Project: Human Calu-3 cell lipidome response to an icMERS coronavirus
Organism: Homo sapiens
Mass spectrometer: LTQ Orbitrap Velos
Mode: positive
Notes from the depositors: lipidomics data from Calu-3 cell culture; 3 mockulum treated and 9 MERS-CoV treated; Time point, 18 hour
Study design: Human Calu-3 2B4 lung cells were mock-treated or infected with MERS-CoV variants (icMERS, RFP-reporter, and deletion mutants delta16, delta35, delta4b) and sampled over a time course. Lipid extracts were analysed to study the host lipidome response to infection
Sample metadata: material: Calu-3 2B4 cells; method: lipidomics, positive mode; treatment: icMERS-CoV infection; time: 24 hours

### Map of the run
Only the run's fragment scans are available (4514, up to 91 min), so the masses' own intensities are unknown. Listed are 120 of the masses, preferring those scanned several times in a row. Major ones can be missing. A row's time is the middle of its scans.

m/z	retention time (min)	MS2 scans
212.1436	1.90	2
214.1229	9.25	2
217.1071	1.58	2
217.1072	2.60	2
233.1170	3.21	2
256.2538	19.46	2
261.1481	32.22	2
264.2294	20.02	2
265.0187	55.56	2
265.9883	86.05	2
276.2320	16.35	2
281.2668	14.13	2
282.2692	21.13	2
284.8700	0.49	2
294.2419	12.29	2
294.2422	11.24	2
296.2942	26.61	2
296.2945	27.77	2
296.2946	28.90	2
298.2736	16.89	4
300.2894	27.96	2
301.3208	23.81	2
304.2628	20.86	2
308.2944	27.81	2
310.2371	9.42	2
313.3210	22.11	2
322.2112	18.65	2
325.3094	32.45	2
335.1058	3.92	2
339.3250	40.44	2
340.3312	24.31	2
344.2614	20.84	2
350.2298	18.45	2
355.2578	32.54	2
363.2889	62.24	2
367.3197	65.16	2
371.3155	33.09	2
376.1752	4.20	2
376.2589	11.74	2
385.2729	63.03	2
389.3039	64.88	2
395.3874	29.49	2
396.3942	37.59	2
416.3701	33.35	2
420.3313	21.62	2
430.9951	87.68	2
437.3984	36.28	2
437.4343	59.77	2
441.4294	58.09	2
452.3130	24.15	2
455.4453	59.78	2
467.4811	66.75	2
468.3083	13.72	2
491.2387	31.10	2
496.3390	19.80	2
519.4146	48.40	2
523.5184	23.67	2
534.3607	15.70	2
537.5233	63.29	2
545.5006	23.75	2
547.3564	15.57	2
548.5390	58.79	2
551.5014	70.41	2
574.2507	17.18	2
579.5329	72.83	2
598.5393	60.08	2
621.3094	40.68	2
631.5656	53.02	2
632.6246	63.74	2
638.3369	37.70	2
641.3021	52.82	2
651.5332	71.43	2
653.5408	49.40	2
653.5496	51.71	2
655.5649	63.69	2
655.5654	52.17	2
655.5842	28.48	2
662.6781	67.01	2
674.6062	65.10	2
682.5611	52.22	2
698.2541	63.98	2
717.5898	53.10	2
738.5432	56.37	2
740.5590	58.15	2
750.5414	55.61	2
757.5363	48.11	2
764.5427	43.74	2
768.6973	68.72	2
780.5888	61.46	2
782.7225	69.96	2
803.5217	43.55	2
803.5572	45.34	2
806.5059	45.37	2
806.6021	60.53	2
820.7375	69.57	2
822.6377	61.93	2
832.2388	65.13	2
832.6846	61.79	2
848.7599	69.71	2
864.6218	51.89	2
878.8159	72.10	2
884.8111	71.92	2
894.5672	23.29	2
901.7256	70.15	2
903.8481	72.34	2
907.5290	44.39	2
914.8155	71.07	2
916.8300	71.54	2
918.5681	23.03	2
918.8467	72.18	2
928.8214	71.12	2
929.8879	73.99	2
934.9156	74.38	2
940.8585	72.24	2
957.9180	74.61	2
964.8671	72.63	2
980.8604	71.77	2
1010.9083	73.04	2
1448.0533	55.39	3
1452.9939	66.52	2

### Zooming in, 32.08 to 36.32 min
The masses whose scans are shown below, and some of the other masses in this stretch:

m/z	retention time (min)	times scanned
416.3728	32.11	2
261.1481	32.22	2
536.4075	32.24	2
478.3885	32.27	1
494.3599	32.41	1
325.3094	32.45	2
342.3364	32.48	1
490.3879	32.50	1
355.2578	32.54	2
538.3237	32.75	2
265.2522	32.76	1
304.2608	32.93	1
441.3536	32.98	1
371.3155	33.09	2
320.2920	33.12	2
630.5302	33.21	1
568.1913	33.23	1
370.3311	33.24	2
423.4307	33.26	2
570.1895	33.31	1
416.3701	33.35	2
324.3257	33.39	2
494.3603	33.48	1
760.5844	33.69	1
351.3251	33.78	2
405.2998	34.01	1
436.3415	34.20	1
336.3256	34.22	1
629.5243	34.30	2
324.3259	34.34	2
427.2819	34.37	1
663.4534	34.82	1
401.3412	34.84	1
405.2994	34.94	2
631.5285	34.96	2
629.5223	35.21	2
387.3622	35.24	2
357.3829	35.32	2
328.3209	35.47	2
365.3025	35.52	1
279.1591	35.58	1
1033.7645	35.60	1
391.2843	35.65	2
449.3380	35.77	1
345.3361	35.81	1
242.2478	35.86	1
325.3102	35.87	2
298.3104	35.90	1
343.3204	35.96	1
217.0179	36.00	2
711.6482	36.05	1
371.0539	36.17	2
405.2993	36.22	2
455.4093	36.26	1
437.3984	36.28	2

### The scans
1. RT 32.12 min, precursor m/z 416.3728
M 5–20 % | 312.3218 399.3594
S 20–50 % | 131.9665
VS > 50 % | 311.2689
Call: Composition C24H50NO4+; not identified further. A better scan would help confirm this.

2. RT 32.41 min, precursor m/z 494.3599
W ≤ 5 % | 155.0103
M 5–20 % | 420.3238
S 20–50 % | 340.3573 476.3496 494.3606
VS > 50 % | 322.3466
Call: [M+H]+ of LPE O-20:1, C25H52NO6P. Estimated probability 0.91.
Annotated peaks: m/z 155.0103 C3H8O5P+ | m/z 322.3466 C22H44N+ | m/z 340.3573 C22H46NO+ | m/z 420.3238 C22H47NO4P+ loss of C3H6O2 | m/z 476.3496 C25H51NO5P+ loss of H2O | m/z 494.3606 precursor

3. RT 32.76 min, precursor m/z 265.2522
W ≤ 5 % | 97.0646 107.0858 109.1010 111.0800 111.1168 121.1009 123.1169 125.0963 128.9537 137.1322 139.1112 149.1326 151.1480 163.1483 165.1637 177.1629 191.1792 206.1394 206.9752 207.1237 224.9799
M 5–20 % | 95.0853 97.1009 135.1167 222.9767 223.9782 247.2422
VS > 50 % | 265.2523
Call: Composition C18H33O+; not identified further. Estimated probability 1.00. Likely class: Fatty Acyls.
Annotated peaks: m/z 95.0853 C7H11+ | m/z 97.0646 C6H9O+ | m/z 97.1009 C7H13+ | m/z 107.0858 C8H11+ | m/z 109.1010 C8H13+ | m/z 111.0800 C7H11O+ | m/z 111.1168 C8H15+ | m/z 121.1009 C9H13+ | m/z 123.1169 C9H15+ | m/z 125.0963 C8H13O+ | m/z 135.1167 C10H15+ | m/z 137.1322 C10H17+ | m/z 139.1112 C9H15O+ | m/z 149.1326 C11H17+ | m/z 151.1480 C11H19+ | m/z 163.1483 C12H19+ | m/z 165.1637 C12H21+ | m/z 177.1629 C13H21+ loss of C5H12O | m/z 191.1792 C14H23+ loss of C4H10O | m/z 247.2422 C18H31+ loss of H2O | m/z 265.2523 precursor

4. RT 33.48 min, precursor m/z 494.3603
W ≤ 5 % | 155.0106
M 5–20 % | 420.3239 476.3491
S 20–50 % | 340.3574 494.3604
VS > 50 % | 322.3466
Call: [M+H]+ of LPE O-20:1, C25H52NO6P. Estimated probability 0.91.
Annotated peaks: m/z 155.0106 C3H8O5P+ | m/z 322.3466 C22H44N+ | m/z 340.3574 C22H46NO+ | m/z 420.3239 C22H47NO4P+ loss of C3H6O2 | m/z 476.3491 C25H51NO5P+ loss of H2O | m/z 494.3604 precursor

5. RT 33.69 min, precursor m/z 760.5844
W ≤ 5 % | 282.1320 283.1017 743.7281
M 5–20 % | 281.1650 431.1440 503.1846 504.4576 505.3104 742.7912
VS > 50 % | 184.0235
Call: Composition C42H83NO8P+; not identified further. Estimated probability 0.95. Likely class: Glycerophospholipids.
Annotated peaks: m/z 184.0235 C7H6NO5+

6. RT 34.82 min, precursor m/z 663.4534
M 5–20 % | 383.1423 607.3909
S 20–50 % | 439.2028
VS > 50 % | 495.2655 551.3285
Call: Level 2: Tris(2,4-di-tert-butylphenyl)phosphate | C42H63O4P | [M+H]+ | CC(C)(C)c1ccc(OP(=O)(Oc2ccc(C(C)(C)C)cc2C(C)(C)C)Oc2ccc(C(C)(C)C)cc2C(C)(C)C)c(C(C)(C)C)c1. (Organic acids and derivatives / Organic phosphoric acids and derivatives).
Annotated peaks: m/z 383.1423 C22H24O4P+ | m/z 439.2028 C26H32O4P+ | m/z 495.2655 C30H40O4P+ | m/z 551.3285 C34H48O4P+ | m/z 607.3909 C38H56O4P+ loss of C4H8

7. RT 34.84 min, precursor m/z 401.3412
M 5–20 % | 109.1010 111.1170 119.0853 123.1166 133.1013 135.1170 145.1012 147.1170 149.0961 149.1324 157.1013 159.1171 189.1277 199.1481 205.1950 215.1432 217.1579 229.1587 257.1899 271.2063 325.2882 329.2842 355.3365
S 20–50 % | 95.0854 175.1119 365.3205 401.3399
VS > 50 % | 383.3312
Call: Composition C27H45O2+; not identified further. Estimated probability 1.00. Likely class: Steroids and steroid derivatives.
Annotated peaks: m/z 95.0854 C7H11+ | m/z 109.1010 C8H13+ | m/z 111.1170 C8H15+ | m/z 119.0853 C9H11+ | m/z 123.1166 C9H15+ | m/z 133.1013 C10H13+ | m/z 135.1170 C10H15+ | m/z 145.1012 C11H13+ | m/z 147.1170 C11H15+ | m/z 149.0961 C10H13O+ | m/z 149.1324 C11H17+ | m/z 157.1013 C12H13+ | m/z 159.1171 C12H15+ | m/z 175.1119 C12H15O+ | m/z 189.1277 C13H17O+ | m/z 199.1481 C15H19+ | m/z 205.1950 C15H25+ | m/z 215.1432 C15H19O+ | m/z 217.1579 C15H21O+ | m/z 229.1587 C16H21O+ | m/z 257.1899 C18H25O+ | m/z 271.2063 C19H27O+ | m/z 325.2882 C24H37+ loss of C3H8O2 | m/z 329.2842 C23H37O+ loss of C4H8O | m/z 355.3365 C26H43+ loss of CH2O2 | m/z 365.3205 C27H41+ loss of 2 H2O | m/z 383.3312 C27H43O+ loss of H2O | m/z 401.3399 precursor

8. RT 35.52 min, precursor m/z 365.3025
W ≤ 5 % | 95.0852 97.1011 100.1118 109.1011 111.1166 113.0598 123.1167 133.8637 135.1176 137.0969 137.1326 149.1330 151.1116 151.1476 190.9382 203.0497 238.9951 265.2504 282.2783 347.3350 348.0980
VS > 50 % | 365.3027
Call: By mass alone: 151.1476 C11H19+, 149.1330 C11H17+, 137.1326 C10H17+, 135.1176 C10H15+, 123.1167 C9H15+, 113.0598 C6H9O2+, 111.1166 C8H15+, 109.1011 C8H13+, 100.1118 C6H14N+, 97.1011 C7H13+, 95.0852 C7H11+.

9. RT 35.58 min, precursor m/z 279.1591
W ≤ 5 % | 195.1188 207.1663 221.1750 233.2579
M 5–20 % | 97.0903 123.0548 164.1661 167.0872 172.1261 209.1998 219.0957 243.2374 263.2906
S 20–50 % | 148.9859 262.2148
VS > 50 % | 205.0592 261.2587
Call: Composition C16H23O4+; not identified further. A better scan would help confirm this. Much of the strong signal is not assigned to this ion.

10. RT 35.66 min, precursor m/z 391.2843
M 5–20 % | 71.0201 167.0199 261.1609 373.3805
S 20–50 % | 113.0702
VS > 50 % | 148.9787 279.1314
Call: Tentative composition C24H39O4+. A better scan would help confirm this. Much of the strong signal is not assigned to this ion.

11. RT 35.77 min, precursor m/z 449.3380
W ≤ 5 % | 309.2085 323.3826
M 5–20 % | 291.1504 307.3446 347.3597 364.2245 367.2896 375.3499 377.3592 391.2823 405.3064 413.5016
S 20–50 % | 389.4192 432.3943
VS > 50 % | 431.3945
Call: Tentative composition C26H45N2O4+. A better scan would help confirm this. Much of the strong signal is not assigned to this ion.

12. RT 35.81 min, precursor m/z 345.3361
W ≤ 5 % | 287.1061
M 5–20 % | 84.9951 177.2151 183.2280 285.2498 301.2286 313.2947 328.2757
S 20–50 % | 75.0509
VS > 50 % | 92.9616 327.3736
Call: Tentative composition C21H45O3+. Much of the strong signal is not assigned to this ion.

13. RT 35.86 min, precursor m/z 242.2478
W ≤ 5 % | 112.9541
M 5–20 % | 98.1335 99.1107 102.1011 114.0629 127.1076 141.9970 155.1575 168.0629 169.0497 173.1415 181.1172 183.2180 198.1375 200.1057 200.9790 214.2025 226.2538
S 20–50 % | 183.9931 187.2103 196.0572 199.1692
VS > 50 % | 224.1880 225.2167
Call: Tentative composition C15H32NO+.

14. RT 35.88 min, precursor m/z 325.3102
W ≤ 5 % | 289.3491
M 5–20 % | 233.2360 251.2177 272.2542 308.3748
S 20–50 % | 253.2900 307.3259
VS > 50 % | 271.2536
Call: Composition C21H41O2+; not identified further. A better scan would help confirm this.

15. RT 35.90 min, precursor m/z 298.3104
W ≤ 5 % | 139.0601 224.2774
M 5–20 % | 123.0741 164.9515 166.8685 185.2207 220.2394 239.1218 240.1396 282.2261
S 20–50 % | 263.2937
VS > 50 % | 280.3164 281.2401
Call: Tentative composition C19H40NO+.

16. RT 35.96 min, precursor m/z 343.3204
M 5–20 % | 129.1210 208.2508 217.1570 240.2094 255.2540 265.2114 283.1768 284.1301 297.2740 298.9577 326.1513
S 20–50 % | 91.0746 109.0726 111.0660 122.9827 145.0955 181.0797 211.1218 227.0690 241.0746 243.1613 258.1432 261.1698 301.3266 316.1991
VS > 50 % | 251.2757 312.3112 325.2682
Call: Tentative composition C21H43O3+.

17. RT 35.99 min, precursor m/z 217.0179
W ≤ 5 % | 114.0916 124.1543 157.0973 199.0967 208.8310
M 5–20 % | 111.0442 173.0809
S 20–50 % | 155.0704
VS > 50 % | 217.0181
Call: By mass alone: 111.0442 C6H7O2+.

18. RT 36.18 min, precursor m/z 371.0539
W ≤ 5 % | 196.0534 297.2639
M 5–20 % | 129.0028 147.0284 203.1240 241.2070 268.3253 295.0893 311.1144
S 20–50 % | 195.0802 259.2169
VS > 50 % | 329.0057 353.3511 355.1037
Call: Likely metal adduct ion. A better scan would help confirm this. Estimated probability 0.76.

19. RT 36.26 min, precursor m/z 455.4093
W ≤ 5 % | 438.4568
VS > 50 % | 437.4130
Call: Tentative composition C28H55O4+. This ion alone may not settle the call. Much of the strong signal is not assigned to this ion.

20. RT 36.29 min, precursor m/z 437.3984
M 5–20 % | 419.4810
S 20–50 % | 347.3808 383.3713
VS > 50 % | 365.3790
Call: Tentative composition C28H53O3+. Estimated probability 0.55.
Annotated peaks: m/z 365.3790 C25H49O+ loss of C3H4O2

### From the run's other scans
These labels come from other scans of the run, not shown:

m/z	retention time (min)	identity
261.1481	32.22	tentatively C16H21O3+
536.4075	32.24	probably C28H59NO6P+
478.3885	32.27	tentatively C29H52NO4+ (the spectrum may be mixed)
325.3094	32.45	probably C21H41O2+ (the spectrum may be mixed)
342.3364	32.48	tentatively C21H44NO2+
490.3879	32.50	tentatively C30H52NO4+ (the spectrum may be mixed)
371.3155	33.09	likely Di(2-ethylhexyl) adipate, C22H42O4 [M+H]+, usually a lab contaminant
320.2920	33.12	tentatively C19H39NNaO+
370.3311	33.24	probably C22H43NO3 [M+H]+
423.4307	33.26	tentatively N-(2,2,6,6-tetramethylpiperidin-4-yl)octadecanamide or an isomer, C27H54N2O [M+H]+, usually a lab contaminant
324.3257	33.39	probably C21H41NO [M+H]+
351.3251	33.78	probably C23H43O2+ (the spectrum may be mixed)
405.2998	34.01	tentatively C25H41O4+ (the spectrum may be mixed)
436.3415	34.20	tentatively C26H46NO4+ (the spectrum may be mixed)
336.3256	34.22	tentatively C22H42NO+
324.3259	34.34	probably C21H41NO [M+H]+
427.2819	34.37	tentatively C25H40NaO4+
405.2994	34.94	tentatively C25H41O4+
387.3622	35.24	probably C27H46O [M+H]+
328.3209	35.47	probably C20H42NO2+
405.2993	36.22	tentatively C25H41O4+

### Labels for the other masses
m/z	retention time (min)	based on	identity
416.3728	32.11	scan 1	probably C24H50NO4+
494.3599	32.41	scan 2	LPE O-20:1, C25H52NO6P [M+H]+
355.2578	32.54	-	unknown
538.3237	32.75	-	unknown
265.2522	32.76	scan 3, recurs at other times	C18H33O+ (perhaps background, or a peak's tail)
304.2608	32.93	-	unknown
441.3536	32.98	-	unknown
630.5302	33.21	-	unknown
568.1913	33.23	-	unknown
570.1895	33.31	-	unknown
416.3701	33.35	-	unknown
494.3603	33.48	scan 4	LPE O-20:1, C25H52NO6P [M+H]+
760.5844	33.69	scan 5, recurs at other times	C42H83NO8P+ (perhaps background, or a peak's tail)
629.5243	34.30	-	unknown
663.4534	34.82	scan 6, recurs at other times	putatively Tris(2,4-di-tert-butylphenyl)phosphate, C42H63O4P [M+H]+, usually a lab contaminant (perhaps background, or a peak's tail)
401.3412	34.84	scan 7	C27H45O2+
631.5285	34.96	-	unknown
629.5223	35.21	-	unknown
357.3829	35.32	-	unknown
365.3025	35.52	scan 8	unknown
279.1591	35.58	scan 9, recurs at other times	probably C16H23O4+ (the spectrum may be mixed) (perhaps background, or a peak's tail)
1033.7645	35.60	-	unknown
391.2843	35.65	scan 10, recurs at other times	tentatively C24H39O4+ (the spectrum may be mixed) (perhaps background, or a peak's tail)
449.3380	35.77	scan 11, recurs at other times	tentatively C26H45N2O4+ (the spectrum may be mixed) (perhaps background, or a peak's tail)
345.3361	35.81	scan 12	tentatively C21H45O3+ (the spectrum may be mixed)
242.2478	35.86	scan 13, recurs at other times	tentatively C15H32NO+ (perhaps background, or a peak's tail)
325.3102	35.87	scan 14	probably C21H41O2+
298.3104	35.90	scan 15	tentatively C19H40NO+
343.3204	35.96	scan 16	tentatively C21H43O3+
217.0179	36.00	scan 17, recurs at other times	unknown (perhaps background, or a peak's tail)
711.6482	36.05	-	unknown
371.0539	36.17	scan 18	probably a metal adduct ion
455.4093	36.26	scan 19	tentatively C28H55O4+ (the spectrum may be mixed)
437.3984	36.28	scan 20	tentatively C28H53O3+